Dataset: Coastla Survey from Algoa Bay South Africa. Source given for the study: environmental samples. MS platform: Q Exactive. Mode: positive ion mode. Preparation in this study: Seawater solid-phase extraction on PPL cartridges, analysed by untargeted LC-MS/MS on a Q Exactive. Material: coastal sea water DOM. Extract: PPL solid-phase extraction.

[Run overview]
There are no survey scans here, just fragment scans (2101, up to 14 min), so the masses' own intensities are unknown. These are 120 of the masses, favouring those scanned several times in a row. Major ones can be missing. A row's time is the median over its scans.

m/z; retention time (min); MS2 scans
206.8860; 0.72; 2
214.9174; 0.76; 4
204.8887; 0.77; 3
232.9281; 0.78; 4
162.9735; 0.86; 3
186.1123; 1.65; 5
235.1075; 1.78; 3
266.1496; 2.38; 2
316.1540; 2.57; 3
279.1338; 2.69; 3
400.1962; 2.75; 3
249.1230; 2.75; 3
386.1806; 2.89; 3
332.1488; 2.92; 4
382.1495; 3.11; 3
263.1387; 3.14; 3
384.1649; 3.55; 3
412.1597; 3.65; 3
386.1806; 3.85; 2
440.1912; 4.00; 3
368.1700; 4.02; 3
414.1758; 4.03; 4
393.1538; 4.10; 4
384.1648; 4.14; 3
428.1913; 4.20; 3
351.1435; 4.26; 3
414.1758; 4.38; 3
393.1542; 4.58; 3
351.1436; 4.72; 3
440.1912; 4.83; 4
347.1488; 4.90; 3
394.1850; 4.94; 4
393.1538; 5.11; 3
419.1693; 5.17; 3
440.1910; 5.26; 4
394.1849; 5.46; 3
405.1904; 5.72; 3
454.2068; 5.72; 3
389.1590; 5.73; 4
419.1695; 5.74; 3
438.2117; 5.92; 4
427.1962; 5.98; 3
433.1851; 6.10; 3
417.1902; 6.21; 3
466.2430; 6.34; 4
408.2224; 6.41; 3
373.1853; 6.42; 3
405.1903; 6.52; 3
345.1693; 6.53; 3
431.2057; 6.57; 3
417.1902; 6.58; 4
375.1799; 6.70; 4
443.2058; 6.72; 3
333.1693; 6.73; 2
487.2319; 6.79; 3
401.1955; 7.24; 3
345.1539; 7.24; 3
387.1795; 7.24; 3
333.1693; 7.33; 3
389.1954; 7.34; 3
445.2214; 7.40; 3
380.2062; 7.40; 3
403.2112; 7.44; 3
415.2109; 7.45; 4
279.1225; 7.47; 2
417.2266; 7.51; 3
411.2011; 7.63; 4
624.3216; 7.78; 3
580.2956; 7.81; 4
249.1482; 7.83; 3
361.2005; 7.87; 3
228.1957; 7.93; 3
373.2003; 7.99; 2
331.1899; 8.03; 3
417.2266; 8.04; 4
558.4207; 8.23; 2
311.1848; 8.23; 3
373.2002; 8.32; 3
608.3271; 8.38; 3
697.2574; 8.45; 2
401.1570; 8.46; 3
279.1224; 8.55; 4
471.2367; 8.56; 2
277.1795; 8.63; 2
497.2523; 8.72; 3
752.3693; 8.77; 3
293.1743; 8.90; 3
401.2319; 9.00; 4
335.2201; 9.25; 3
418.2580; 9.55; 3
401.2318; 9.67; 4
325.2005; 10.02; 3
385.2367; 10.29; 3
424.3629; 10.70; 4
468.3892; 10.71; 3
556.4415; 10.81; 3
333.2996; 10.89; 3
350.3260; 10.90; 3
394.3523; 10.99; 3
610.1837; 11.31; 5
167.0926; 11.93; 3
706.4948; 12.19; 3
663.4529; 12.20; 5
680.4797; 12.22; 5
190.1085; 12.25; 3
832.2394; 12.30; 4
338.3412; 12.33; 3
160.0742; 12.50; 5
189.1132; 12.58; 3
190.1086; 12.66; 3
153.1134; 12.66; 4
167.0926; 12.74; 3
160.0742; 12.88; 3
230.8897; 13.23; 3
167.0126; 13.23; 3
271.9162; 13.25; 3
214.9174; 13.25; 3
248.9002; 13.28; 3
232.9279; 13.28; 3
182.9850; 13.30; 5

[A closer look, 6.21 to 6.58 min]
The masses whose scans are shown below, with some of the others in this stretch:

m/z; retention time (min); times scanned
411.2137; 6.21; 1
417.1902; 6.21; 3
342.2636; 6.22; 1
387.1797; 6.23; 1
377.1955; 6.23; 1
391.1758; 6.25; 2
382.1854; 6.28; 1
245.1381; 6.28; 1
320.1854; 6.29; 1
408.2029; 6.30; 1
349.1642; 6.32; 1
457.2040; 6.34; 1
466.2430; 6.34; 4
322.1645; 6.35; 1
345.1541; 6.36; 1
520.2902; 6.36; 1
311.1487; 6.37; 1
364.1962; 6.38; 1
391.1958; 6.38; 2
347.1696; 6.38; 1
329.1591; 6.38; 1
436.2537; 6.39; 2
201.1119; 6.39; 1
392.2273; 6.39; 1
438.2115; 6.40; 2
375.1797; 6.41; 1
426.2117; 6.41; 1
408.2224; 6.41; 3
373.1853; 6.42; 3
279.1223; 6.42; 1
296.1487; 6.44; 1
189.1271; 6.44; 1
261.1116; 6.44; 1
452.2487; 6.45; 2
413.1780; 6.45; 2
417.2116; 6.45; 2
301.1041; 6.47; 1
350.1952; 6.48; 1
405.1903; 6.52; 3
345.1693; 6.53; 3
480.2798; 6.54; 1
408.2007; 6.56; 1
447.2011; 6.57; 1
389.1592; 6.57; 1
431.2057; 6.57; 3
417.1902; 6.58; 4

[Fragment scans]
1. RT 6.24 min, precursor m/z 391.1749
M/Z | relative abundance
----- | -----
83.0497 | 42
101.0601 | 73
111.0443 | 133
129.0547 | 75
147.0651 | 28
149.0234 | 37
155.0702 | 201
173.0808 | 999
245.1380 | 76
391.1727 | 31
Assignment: Tentative composition C21H27O7+. This ion alone may not settle the call.
Assigned peaks: m/z 83.0497 C5H7O+ | m/z 101.0601 C5H9O2+ | m/z 111.0443 C6H7O2+ | m/z 129.0547 C6H9O3+ | m/z 155.0702 C8H11O3+ | m/z 173.0808 C8H13O4+ | m/z 245.1380 C12H21O5+ | m/z 391.1727 C21H27O7+ (precursor)

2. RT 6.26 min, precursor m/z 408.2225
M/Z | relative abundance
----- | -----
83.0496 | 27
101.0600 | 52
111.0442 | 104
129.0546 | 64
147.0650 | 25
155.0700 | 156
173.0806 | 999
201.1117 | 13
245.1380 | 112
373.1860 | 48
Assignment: Ion C18H34NO9+, likely [M+NH4]+ of C18H30O9; structure open.
Assigned peaks: m/z 101.0600 C5H9O2+ | m/z 111.0442 C6H7O2+ | m/z 129.0546 C6H9O3+ | m/z 155.0700 C8H11O3+ | m/z 173.0806 C8H13O4+ | m/z 245.1380 C12H21O5+ | m/z 373.1860 C18H29O8+ loss of H2O + NH3

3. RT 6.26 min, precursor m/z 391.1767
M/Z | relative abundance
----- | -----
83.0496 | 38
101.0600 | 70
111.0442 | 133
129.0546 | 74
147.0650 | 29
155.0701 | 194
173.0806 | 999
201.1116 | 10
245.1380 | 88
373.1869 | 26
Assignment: Low-mass fragments fit 129.0546 C6H9O3+, 111.0442 C6H7O2+, 101.0600 C5H9O2+.

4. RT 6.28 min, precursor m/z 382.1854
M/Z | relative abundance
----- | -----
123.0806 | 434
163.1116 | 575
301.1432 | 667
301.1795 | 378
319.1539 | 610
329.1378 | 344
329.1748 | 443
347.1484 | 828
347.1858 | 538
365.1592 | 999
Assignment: Ion C19H28NO7+, likely [M+NH4]+ of C19H24O7; structure open.
Assigned peaks: m/z 123.0806 C8H11O+ | m/z 163.1116 C11H15O+ | m/z 301.1432 C18H21O4+ | m/z 319.1539 C18H23O5+ loss of CH5NO2 | m/z 365.1592 C19H25O7+ loss of NH3

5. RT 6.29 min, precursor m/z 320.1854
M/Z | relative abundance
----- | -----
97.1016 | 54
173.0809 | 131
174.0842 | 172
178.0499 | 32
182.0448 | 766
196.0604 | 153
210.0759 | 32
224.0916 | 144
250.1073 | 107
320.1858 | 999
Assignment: Composition C18H26NO4+; not identified further.
Assigned peaks: m/z 97.1016 C7H13+ | m/z 173.0809 C8H13O4+ | m/z 178.0499 C9H8NO3+ | m/z 182.0448 C8H8NO4+ | m/z 196.0604 C9H10NO4+ | m/z 210.0759 C10H12NO4+ | m/z 224.0916 C11H14NO4+ loss of C7H12 | m/z 250.1073 C13H16NO4+ loss of C5H10 | m/z 320.1858 C18H26NO4+ (precursor)

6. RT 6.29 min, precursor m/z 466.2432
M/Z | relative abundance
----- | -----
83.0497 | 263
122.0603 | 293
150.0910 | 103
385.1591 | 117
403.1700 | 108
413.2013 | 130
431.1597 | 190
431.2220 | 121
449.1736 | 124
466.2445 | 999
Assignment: Tentative composition C24H36NO8+.
Assigned peaks: m/z 83.0497 C5H7O+ | m/z 122.0603 C7H8NO+ | m/z 150.0910 C9H12NO+ | m/z 466.2445 C24H36NO8+ (precursor)

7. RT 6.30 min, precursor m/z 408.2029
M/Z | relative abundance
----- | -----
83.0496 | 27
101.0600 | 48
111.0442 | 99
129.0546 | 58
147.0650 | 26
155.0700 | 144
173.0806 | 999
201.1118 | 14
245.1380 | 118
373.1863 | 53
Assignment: Tentative composition C21H30NO7+. A better scan would help confirm this.
Assigned peaks: m/z 101.0600 C5H9O2+ | m/z 111.0442 C6H7O2+ | m/z 129.0546 C6H9O3+ | m/z 155.0700 C8H11O3+ | m/z 173.0806 C8H13O4+ | m/z 245.1380 C12H21O5+

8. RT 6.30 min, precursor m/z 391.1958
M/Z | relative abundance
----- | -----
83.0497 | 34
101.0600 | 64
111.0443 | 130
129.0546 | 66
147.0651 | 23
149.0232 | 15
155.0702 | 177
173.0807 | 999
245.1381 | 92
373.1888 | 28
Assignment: Comes out with scan 2, and the two masses fit one molecule, C18H30O9, as [M+NH4]+ there and [M+H]+ here. That would make the ion C18H31O9+.
Assigned peaks: m/z 101.0600 C5H9O2+ | m/z 111.0443 C6H7O2+ | m/z 129.0546 C6H9O3+ | m/z 155.0702 C8H11O3+ | m/z 173.0807 C8H13O4+ | m/z 245.1381 C12H21O5+

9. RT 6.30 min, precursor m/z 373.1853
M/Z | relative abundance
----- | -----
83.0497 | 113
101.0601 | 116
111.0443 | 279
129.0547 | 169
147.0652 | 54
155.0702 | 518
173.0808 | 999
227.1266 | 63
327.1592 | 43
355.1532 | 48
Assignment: Comes out with scan 2, and together they fit one molecule, C18H30O9, as [M+NH4]+ there and [M+H-H2O]+ here. So this ion is probably C18H29O8+.
Assigned peaks: m/z 83.0497 C5H7O+ | m/z 101.0601 C5H9O2+ | m/z 111.0443 C6H7O2+ | m/z 129.0547 C6H9O3+ | m/z 147.0652 C6H11O4+ | m/z 155.0702 C8H11O3+ | m/z 173.0808 C8H13O4+
Chance of each structure for C18H28O8 [M+H]+: O=C1CCCCC(=O)OCCOC(=O)CCCCC(=O)OCCCCO1 (in silico), p=12% | O=C1CCCCC(=O)OCCCCOC(=O)CCC(=O)OCCCCO1 (in silico), p=3% | something else, p=85%

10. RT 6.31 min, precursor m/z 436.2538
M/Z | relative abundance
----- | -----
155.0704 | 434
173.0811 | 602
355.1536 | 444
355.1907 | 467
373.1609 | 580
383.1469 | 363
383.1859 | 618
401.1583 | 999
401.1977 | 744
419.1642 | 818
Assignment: Tentative composition C20H38NO9+. A better scan would help confirm this. Much of the strong signal is not assigned to this ion.

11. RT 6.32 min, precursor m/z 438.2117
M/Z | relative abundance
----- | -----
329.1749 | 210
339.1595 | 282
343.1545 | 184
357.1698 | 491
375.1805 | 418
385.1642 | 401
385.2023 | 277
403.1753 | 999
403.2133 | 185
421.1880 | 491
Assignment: Ion C22H32NO8+, likely [M+NH4]+ of C22H28O8; structure open.
Assigned peaks: m/z 329.1749 C20H25O4+ | m/z 339.1595 C21H23O4+ | m/z 343.1545 C20H23O5+ | m/z 357.1698 C21H25O5+ | m/z 375.1805 C21H27O6+ loss of CH5NO2 | m/z 385.1642 C22H25O6+ loss of 2 H2O + NH3 | m/z 403.1753 C22H27O7+ loss of H2O + NH3

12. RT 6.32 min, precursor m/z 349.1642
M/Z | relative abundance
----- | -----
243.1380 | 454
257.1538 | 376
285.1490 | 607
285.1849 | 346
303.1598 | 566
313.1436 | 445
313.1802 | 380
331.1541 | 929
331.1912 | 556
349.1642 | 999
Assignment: Ion C19H25O6+, likely [M+H]+ of C19H24O6; structure open.
Assigned peaks: m/z 243.1380 C16H19O2+ | m/z 257.1538 C17H21O2+ loss of C2H4O4 | m/z 285.1490 C18H21O3+ loss of CH2O2 + H2O | m/z 303.1598 C18H23O4+ loss of CH2O2 | m/z 313.1436 C19H21O4+ loss of 2 H2O | m/z 331.1541 C19H23O5+ loss of H2O | m/z 349.1642 C19H25O6+ (precursor)

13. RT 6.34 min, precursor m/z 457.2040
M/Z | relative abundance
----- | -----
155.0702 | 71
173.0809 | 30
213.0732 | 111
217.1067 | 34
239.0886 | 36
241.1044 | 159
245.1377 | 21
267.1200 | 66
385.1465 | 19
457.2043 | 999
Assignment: Ion C20H34NaO10+, likely [M+Na]+ of C20H34O10; structure open. This ion alone may not settle the call.
Assigned peaks: m/z 155.0702 C8H11O3+ | m/z 173.0809 C8H13O4+ | m/z 213.0732 C8H14NaO5+ | m/z 217.1067 C10H17O5+ | m/z 239.0886 C10H16NaO5+ | m/z 241.1044 C10H18NaO5+ | m/z 267.1200 C12H20NaO5+ | m/z 385.1465 C16H26NaO9+ loss of C4H8O | m/z 457.2043 C20H34NaO10+ (precursor)

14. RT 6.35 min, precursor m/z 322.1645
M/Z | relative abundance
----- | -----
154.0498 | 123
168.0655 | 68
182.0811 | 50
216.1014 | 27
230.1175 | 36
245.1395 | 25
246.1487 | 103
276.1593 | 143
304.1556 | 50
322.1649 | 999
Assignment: Ion C17H24NO5+, likely [M+H]+ of C17H23NO5; structure open.
Assigned peaks: m/z 154.0498 C7H8NO3+ | m/z 168.0655 C8H10NO3+ | m/z 182.0811 C9H12NO3+ | m/z 216.1014 C13H14NO2+ | m/z 230.1175 C14H16NO2+ loss of C3H8O3 | m/z 245.1395 C12H21O5+ loss of C5H3N | m/z 246.1487 C15H20NO2+ loss of C2H4O3 | m/z 276.1593 C16H22NO3+ loss of CH2O2 | m/z 304.1556 C17H22NO4+ loss of H2O | m/z 322.1649 C17H24NO5+ (precursor)

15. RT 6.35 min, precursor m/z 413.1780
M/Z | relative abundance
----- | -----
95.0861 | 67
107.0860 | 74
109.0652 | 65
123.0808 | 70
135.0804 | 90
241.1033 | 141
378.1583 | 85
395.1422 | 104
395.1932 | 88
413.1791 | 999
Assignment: Comes out with scan 2, and together they fit one molecule, C18H30O9, as [M+NH4]+ there and [M+Na]+ here. The ion is then C18H30NaO9+.
Assigned peaks: m/z 95.0861 C7H11+ | m/z 107.0860 C8H11+ | m/z 109.0652 C7H9O+ | m/z 123.0808 C8H11O+ | m/z 135.0804 C9H11O+ | m/z 413.1791 C18H30NaO9+ (precursor)

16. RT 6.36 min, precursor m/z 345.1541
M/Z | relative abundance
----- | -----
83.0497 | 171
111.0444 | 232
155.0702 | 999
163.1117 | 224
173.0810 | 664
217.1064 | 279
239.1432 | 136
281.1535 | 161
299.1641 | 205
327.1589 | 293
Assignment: Composition C16H25O8+; not identified further.
Assigned peaks: m/z 83.0497 C5H7O+ | m/z 111.0444 C6H7O2+ | m/z 155.0702 C8H11O3+ | m/z 163.1117 C11H15O+ | m/z 173.0810 C8H13O4+ | m/z 217.1064 C10H17O5+

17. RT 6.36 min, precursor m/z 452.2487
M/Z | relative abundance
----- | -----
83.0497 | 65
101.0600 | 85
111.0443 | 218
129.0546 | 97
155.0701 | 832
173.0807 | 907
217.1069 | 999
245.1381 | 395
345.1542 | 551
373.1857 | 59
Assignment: Ion C20H38NO10+, likely [M+NH4]+ of C20H34O10; structure open.
Assigned peaks: m/z 83.0497 C5H7O+ | m/z 101.0600 C5H9O2+ | m/z 111.0443 C6H7O2+ | m/z 129.0546 C6H9O3+ | m/z 155.0701 C8H11O3+ | m/z 173.0807 C8H13O4+ | m/z 217.1069 C10H17O5+ | m/z 245.1381 C12H21O5+ | m/z 373.1857 C18H29O8+

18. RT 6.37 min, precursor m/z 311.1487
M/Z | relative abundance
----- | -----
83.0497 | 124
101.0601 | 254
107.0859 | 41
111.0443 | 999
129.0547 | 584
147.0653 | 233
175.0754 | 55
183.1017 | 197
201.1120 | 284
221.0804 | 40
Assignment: Composition C16H23O6+; not identified further. A better scan would help confirm this.
Assigned peaks: m/z 83.0497 C5H7O+ | m/z 101.0601 C5H9O2+ | m/z 107.0859 C8H11+ | m/z 111.0443 C6H7O2+ | m/z 129.0547 C6H9O3+ | m/z 147.0653 C6H11O4+ | m/z 175.0754 C11H11O2+ | m/z 183.1017 C10H15O3+ | m/z 201.1120 C10H17O4+

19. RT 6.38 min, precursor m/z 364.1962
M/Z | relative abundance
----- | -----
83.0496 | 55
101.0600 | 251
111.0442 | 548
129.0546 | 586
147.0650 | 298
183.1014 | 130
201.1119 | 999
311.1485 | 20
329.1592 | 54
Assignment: Tentatively 6-[4-(5-carboxypentanoyloxy)butoxy]-6-oxohexanoic acid, O=C(O)CCCCC(=O)OCCCCOC(=O)CCCCC(=O)O (C16H26O8, [M+NH4]+). Likely class: Carboxylic acids and derivatives.
Assigned peaks: m/z 83.0496 C5H7O+ | m/z 101.0600 C5H9O2+ | m/z 111.0442 C6H7O2+ | m/z 129.0546 C6H9O3+ | m/z 147.0650 C6H11O4+ | m/z 183.1014 C10H15O3+ | m/z 201.1119 C10H17O4+ | m/z 329.1592 C16H25O7+ loss of H2O + NH3
Chance of each structure for C16H26O8 [M+NH4]+: 6-[4-(5-carboxypentanoyloxy)butoxy]-6-oxohexanoic acid, O=C(O)CCCCC(=O)OCCCCOC(=O)CCCCC(=O)O, p=63% | 6-[3-(5-carboxypentanoyloxy)butoxy]-6-oxohexanoic acid, CC(CCOC(=O)CCCCC(=O)O)OC(=O)CCCCC(=O)O, p=15% | something else, p=22%

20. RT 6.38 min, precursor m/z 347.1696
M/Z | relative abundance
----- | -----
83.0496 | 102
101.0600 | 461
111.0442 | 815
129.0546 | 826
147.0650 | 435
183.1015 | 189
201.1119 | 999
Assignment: Comes out with scan 19, and the two masses fit one molecule, C16H26O8, as [M+NH4]+ there and [M+H]+ here. The ion is then C16H27O8+.
Assigned peaks: m/z 83.0496 C5H7O+ | m/z 101.0600 C5H9O2+ | m/z 111.0442 C6H7O2+ | m/z 129.0546 C6H9O3+ | m/z 147.0650 C6H11O4+ | m/z 183.1015 C10H15O3+ | m/z 201.1119 C10H17O4+
Chance of each structure for C16H26O8 [M+H]+: 6-[4-(5-carboxypentanoyloxy)butoxy]-6-oxohexanoic acid, O=C(O)CCCCC(=O)OCCCCOC(=O)CCCCC(=O)O, p=46% | 6-[3-(5-carboxypentanoyloxy)butoxy]-6-oxohexanoic acid, CC(CCOC(=O)CCCCC(=O)O)OC(=O)CCCCC(=O)O, p=15% | CC(COC(=O)CCCCC(=O)O)COC(=O)CCCCC(=O)O, p=5% | something else, p=34%

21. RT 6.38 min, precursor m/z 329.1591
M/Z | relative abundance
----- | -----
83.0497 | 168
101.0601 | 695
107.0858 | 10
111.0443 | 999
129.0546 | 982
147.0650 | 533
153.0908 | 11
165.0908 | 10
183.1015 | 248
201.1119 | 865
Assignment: Elutes with scan 19, and together they fit one molecule, C16H26O8, as [M+NH4]+ there and [M+H-H2O]+ here. The ion is then C16H25O7+.
Assigned peaks: m/z 83.0497 C5H7O+ | m/z 101.0601 C5H9O2+ | m/z 111.0443 C6H7O2+ | m/z 129.0546 C6H9O3+ | m/z 147.0650 C6H11O4+ | m/z 183.1015 C10H15O3+ | m/z 201.1119 C10H17O4+
Chance of each structure for C16H26O8 [M+H-H2O]+: 6-[4-(5-carboxypentanoyloxy)butoxy]-6-oxohexanoic acid, O=C(O)CCCCC(=O)OCCCCOC(=O)CCCCC(=O)O, p=27% | 6-[3-(5-carboxypentanoyloxy)butoxy]-6-oxohexanoic acid, CC(CCOC(=O)CCCCC(=O)O)OC(=O)CCCCC(=O)O, p=12% | CC(COC(=O)CCCCC(=O)O)COC(=O)CCCCC(=O)O, p=12% | something else, p=49%

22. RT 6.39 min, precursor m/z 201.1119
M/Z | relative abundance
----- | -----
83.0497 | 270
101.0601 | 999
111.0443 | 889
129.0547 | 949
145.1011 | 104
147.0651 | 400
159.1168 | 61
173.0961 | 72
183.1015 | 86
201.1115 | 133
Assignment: Composition C10H17O4+; not identified further. May be an in-source fragment.
Assigned peaks: m/z 83.0497 C5H7O+ | m/z 101.0601 C5H9O2+ | m/z 111.0443 C6H7O2+ loss of C4H10O2 | m/z 129.0547 C6H9O3+ loss of C4H8O | m/z 147.0651 C6H11O4+ loss of C4H6 | m/z 183.1015 C10H15O3+ loss of H2O | m/z 201.1115 C10H17O4+ (precursor)

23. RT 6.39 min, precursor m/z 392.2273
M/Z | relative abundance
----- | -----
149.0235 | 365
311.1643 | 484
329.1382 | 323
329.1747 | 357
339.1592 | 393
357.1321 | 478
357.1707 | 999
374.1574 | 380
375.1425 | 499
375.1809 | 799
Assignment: Tentative composition C18H34NO8+. A better scan would help confirm this. Much of the strong signal is not assigned to this ion.

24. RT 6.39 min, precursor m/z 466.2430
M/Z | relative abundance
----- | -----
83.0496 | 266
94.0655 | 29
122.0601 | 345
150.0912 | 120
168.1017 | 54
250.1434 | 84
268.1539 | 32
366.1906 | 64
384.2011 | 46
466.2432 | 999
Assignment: Composition C24H36NO8+; not identified further.
Assigned peaks: m/z 83.0496 C5H7O+ | m/z 94.0655 C6H8N+ | m/z 122.0601 C7H8NO+ | m/z 150.0912 C9H12NO+ | m/z 168.1017 C9H14NO2+ | m/z 250.1434 C14H20NO3+ | m/z 268.1539 C14H22NO4+ | m/z 466.2432 C24H36NO8+ (precursor)

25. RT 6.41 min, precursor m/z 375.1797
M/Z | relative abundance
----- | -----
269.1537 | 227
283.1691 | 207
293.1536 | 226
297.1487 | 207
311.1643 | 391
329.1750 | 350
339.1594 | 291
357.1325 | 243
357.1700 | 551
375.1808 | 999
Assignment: Composition C21H27O6+; not identified further.
Assigned peaks: m/z 269.1537 C18H21O2+ | m/z 283.1691 C19H23O2+ loss of C2H4O4 | m/z 293.1536 C20H21O2+ | m/z 297.1487 C19H21O3+ loss of C2H6O3 | m/z 311.1643 C20H23O3+ loss of CH2O2 + H2O | m/z 329.1750 C20H25O4+ loss of CH2O2 | m/z 339.1594 C21H23O4+ loss of 2 H2O | m/z 357.1700 C21H25O5+ loss of H2O | m/z 375.1808 C21H27O6+ (precursor)

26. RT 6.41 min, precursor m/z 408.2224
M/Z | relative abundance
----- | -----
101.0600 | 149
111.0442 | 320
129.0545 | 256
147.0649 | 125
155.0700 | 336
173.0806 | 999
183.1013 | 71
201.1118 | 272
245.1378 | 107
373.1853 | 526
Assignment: Ion C18H34NO9+, likely [M+NH4]+ of C18H30O9; structure open.
Assigned peaks: m/z 101.0600 C5H9O2+ | m/z 111.0442 C6H7O2+ | m/z 129.0545 C6H9O3+ | m/z 147.0649 C6H11O4+ | m/z 155.0700 C8H11O3+ | m/z 173.0806 C8H13O4+ | m/z 183.1013 C10H15O3+ | m/z 201.1118 C10H17O4+ | m/z 245.1378 C12H21O5+ | m/z 373.1853 C18H29O8+ loss of H2O + NH3
Chance of each structure for C18H30O9 [M+NH4]+: O=C(O)CCCCC(=O)OCCCCOC(=O)CCCCC(=O)OCCO (in silico), p=13% | something else, p=87%

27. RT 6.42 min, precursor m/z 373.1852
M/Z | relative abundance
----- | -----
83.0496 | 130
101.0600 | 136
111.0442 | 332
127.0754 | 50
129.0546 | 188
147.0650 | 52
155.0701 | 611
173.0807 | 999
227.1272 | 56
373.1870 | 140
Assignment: Elutes with scan 2, and the two masses fit one molecule, C18H30O9, as [M+NH4]+ there and [M+H-H2O]+ here. So this ion is probably C18H29O8+.
Assigned peaks: m/z 83.0496 C5H7O+ | m/z 101.0600 C5H9O2+ | m/z 111.0442 C6H7O2+ | m/z 127.0754 C7H11O2+ | m/z 129.0546 C6H9O3+ | m/z 147.0650 C6H11O4+ | m/z 155.0701 C8H11O3+ | m/z 173.0807 C8H13O4+ | m/z 227.1272 C12H19O4+ | m/z 373.1870 C18H29O8+ (precursor)

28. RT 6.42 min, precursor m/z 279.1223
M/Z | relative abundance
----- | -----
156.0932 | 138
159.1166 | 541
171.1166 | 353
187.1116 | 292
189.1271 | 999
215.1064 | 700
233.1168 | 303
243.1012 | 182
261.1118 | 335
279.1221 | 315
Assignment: Ion C15H19O5+, likely [M+H]+ of C15H18O5; structure open.
Assigned peaks: m/z 156.0932 C12H12+• | m/z 159.1166 C12H15+ | m/z 171.1166 C13H15+ | m/z 187.1116 C13H15O+ loss of C2H4O4 | m/z 189.1271 C13H17O+ loss of C2H2O4 | m/z 215.1064 C14H15O2+ loss of CH2O2 + H2O | m/z 233.1168 C14H17O3+ loss of CH2O2 | m/z 243.1012 C15H15O3+ loss of 2 H2O | m/z 261.1118 C15H17O4+ loss of H2O | m/z 279.1221 C15H19O5+ (precursor)

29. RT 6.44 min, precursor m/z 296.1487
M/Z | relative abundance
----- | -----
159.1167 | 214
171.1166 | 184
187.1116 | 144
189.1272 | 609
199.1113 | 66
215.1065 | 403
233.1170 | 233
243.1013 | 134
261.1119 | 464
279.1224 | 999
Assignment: Appears at about the same time as scan 28, and the two masses fit one molecule, C15H18O5, as [M+H]+ there and [M+NH4]+ here. That would make the ion C15H22NO5+.
Assigned peaks: m/z 159.1167 C12H15+ | m/z 187.1116 C13H15O+ | m/z 199.1113 C14H15O+ | m/z 215.1065 C14H15O2+ | m/z 233.1170 C14H17O3+ loss of CH5NO2 | m/z 243.1013 C15H15O3+ loss of 2 H2O + NH3 | m/z 261.1119 C15H17O4+ loss of H2O + NH3 | m/z 279.1224 C15H19O5+ loss of NH3

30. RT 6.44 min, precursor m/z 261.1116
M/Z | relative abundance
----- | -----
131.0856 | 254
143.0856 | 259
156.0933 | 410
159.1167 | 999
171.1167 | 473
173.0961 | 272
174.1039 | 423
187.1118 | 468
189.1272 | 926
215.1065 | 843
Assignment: Comes out with scan 28, and together they fit one molecule, C15H18O5, as [M+H]+ there and [M+H-H2O]+ here. The ion is then C15H17O4+.
Assigned peaks: m/z 131.0856 C10H11+ | m/z 143.0856 C11H11+ | m/z 156.0933 C12H12+• | m/z 159.1167 C12H15+ | m/z 171.1167 C13H15+ loss of C2H2O4 | m/z 173.0961 C12H13O+ loss of C3H4O3 | m/z 174.1039 C12H14O+• | m/z 187.1118 C13H15O+ loss of C2H2O3 | m/z 189.1272 C13H17O+ loss of C2O3 | m/z 215.1065 C14H15O2+ loss of CH2O2

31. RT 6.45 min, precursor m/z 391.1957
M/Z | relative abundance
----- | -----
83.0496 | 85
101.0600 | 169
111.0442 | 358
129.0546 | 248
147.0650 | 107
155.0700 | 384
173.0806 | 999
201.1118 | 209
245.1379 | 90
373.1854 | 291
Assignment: Appears at about the same time as scan 2, and the two masses fit one molecule, C18H30O9, as [M+NH4]+ there and [M+H]+ here. So this ion is probably C18H31O9+.
Assigned peaks: m/z 83.0496 C5H7O+ | m/z 101.0600 C5H9O2+ | m/z 111.0442 C6H7O2+ | m/z 129.0546 C6H9O3+ | m/z 147.0650 C6H11O4+ | m/z 155.0700 C8H11O3+ | m/z 173.0806 C8H13O4+ | m/z 201.1118 C10H17O4+ | m/z 245.1379 C12H21O5+ | m/z 373.1854 C18H29O8+ loss of H2O

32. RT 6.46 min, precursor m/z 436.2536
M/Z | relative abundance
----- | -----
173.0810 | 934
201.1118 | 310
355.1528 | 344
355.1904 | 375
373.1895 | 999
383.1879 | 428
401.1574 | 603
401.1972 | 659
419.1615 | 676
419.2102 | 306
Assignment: Composition C20H38NO9+; not identified further. A better scan would help confirm this. Much of the strong signal is not assigned to this ion.

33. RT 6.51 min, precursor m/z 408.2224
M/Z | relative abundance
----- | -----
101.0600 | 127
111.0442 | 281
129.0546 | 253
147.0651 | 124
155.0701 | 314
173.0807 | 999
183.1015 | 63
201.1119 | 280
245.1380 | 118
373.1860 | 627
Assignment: Ion C18H34NO9+, likely [M+NH4]+ of C18H30O9; structure open.
Assigned peaks: m/z 101.0600 C5H9O2+ | m/z 111.0442 C6H7O2+ | m/z 129.0546 C6H9O3+ | m/z 147.0651 C6H11O4+ | m/z 155.0701 C8H11O3+ | m/z 173.0807 C8H13O4+ | m/z 183.1015 C10H15O3+ | m/z 201.1119 C10H17O4+ | m/z 245.1380 C12H21O5+ | m/z 373.1860 C18H29O8+ loss of H2O + NH3
Chance of each structure for C18H30O9 [M+NH4]+: O=C(O)CCCCC(=O)OCCCCOC(=O)CCCCC(=O)OCCO (in silico), p=13% | something else, p=87%

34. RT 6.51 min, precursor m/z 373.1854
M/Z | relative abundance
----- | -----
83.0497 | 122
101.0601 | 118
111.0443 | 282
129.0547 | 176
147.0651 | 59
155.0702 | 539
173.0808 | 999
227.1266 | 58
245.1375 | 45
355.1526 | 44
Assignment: This mass peaks at the same time as that of scan 2, and the two masses fit one molecule, C18H30O9, as [M+NH4]+ there and [M+H-H2O]+ here. The ion is then C18H29O8+.
Assigned peaks: m/z 83.0497 C5H7O+ | m/z 101.0601 C5H9O2+ | m/z 111.0443 C6H7O2+ | m/z 129.0547 C6H9O3+ | m/z 147.0651 C6H11O4+ | m/z 155.0702 C8H11O3+ | m/z 173.0808 C8H13O4+
Chance of each structure for C18H28O8 [M+H]+: O=C1CCCCC(=O)OCCOC(=O)CCCCC(=O)OCCCCO1 (in silico), p=12% | O=C1CCCCC(=O)OCCCCOC(=O)CCC(=O)OCCCCO1 (in silico), p=3% | something else, p=85%

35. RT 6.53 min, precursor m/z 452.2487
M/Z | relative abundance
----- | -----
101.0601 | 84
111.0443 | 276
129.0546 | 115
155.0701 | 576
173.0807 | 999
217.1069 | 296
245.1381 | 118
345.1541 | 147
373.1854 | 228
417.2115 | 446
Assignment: Ion C20H38NO10+, likely [M+NH4]+ of C20H34O10; structure open. Likely class: Carboxylic acids and derivatives.
Assigned peaks: m/z 101.0601 C5H9O2+ | m/z 111.0443 C6H7O2+ | m/z 129.0546 C6H9O3+ | m/z 155.0701 C8H11O3+ | m/z 173.0807 C8H13O4+ | m/z 217.1069 C10H17O5+ | m/z 245.1381 C12H21O5+ | m/z 373.1854 C18H29O8+ | m/z 417.2115 C20H33O9+ loss of H2O + NH3

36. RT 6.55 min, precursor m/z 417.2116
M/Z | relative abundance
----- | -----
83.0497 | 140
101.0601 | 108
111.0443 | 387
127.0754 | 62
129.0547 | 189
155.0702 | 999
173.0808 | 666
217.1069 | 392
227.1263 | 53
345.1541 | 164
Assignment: Appears at about the same time as scan 17, and the two masses fit one molecule, C20H34O10, as [M+NH4]+ there and [M+H-H2O]+ here. That would make the ion C20H33O9+.
Assigned peaks: m/z 83.0497 C5H7O+ | m/z 101.0601 C5H9O2+ | m/z 111.0443 C6H7O2+ | m/z 127.0754 C7H11O2+ | m/z 129.0547 C6H9O3+ | m/z 155.0702 C8H11O3+ | m/z 173.0808 C8H13O4+ | m/z 217.1069 C10H17O5+ | m/z 345.1541 C16H25O8+ loss of C4H8O
Chance of each structure for C20H32O9 [M+H]+: O=C1CCCCC(=O)OCCOCCOC(=O)CCCCC(=O)OCCCCO1 (in silico), p=12% | CC1CCOC(=O)CCCCC(=O)OCCOCCOC(=O)CCCCC(=O)O1 (in silico), p=3% | something else, p=85%

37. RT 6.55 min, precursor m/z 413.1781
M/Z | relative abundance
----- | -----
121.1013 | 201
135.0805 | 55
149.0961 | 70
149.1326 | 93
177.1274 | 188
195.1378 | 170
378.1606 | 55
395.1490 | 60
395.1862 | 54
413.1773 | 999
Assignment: This mass peaks at the same time as that of scan 2, and together they fit one molecule, C18H30O9, as [M+NH4]+ there and [M+Na]+ here. So this ion is probably C18H30NaO9+.
Assigned peaks: m/z 121.1013 C9H13+ | m/z 135.0805 C9H11O+ | m/z 149.0961 C10H13O+ | m/z 149.1326 C11H17+ | m/z 177.1274 C12H17O+ | m/z 195.1378 C12H19O2+ | m/z 413.1773 C18H30NaO9+ (precursor)

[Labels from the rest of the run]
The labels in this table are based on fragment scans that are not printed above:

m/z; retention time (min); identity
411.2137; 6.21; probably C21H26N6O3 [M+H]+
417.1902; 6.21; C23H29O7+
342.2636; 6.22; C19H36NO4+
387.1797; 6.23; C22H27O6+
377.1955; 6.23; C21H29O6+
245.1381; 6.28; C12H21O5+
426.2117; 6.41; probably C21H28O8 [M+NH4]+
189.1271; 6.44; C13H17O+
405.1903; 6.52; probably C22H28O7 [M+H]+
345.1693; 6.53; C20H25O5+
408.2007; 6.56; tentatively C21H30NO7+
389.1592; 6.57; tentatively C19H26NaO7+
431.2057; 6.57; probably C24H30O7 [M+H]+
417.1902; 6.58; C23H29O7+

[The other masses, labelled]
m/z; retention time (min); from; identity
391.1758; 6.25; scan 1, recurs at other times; tentatively C21H27O7+ (perhaps background, or a peak's tail)
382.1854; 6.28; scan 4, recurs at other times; probably C19H24O7 [M+NH4]+ (perhaps background, or a peak's tail)
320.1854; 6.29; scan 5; C18H26NO4+
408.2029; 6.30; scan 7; tentatively C21H30NO7+
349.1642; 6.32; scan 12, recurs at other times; probably C19H24O6 [M+H]+ (perhaps background, or a peak's tail)
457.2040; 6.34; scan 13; probably C20H34O10 [M+Na]+
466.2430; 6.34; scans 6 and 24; tentatively C24H36NO8+
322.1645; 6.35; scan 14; probably C17H23NO5 [M+H]+
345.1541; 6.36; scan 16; C16H25O8+
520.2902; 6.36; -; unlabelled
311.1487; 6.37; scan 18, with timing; probably [M+H-2H2O]+ of the molecule that gives 364.1962 (C16H26O8), usually a lab contaminant
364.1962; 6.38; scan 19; tentatively 6-[4-(5-carboxypentanoyloxy)butoxy]-6-oxohexanoic acid, C16H26O8 [M+NH4]+, usually a lab contaminant
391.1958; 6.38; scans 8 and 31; probably C18H30O9 [M+H]+
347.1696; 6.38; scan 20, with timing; probably [M+H]+ of the molecule that gives 364.1962 (C16H26O8), usually a lab contaminant
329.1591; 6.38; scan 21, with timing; probably [M+H-H2O]+ of the molecule that gives 364.1962 (C16H26O8), usually a lab contaminant
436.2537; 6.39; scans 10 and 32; tentatively C20H38NO9+ (the spectrum may be mixed)
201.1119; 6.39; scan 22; C10H17O4+
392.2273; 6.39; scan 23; tentatively C18H34NO8+ (the spectrum may be mixed)
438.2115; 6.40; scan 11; probably C22H28O8 [M+NH4]+
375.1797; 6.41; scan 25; C21H27O6+
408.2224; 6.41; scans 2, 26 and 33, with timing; probably [M+NH4]+ of the molecule that gives 391.1958 (C18H30O9)
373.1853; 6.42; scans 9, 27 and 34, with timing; probably [M+H-H2O]+ of the molecule that gives 391.1958 (C18H30O9)
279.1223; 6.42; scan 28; probably C15H18O5 [M+H]+
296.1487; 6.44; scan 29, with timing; probably [M+NH4]+ of the molecule that gives 279.1223 (C15H18O5)
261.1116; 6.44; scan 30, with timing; probably [M+H-H2O]+ of the molecule that gives 279.1223 (C15H18O5)
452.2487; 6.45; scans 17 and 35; probably C20H34O10 [M+NH4]+
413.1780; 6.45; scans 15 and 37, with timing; probably [M+Na]+ of the molecule that gives 391.1958 (C18H30O9)
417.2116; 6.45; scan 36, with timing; probably [M+H-H2O]+ of the molecule that gives 452.2487 (C20H34O10)
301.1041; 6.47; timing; probably [M+Na]+ of the molecule that gives 279.1223 (C15H18O5)
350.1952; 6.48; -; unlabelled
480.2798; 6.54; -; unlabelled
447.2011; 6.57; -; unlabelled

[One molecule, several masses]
- At 6.38 min, 4 masses probably come from one molecule, tentatively 6-[4-(5-carboxypentanoyloxy)butoxy]-6-oxohexanoic acid (C16H26O8), usually a lab contaminant: 364.1962 [M+NH4]+, 347.1696 [M+H]+, 329.1591 [M+H-H2O]+ and 311.1487 [M+H-2H2O]+.
- At 6.38 min, 4 masses probably come from one molecule, C18H30O9: 391.1958 [M+H]+, 413.1780 [M+Na]+, 408.2224 [M+NH4]+ and 373.1853 [M+H-H2O]+.
- At 6.42 min, 4 masses probably come from one molecule, C15H18O5: 279.1223 [M+H]+, 301.1041 [M+Na]+, 296.1487 [M+NH4]+ and 261.1116 [M+H-H2O]+.
- At 6.45 min, 2 masses probably come from one molecule, C20H34O10: 452.2487 [M+NH4]+ and 417.2116 [M+H-H2O]+.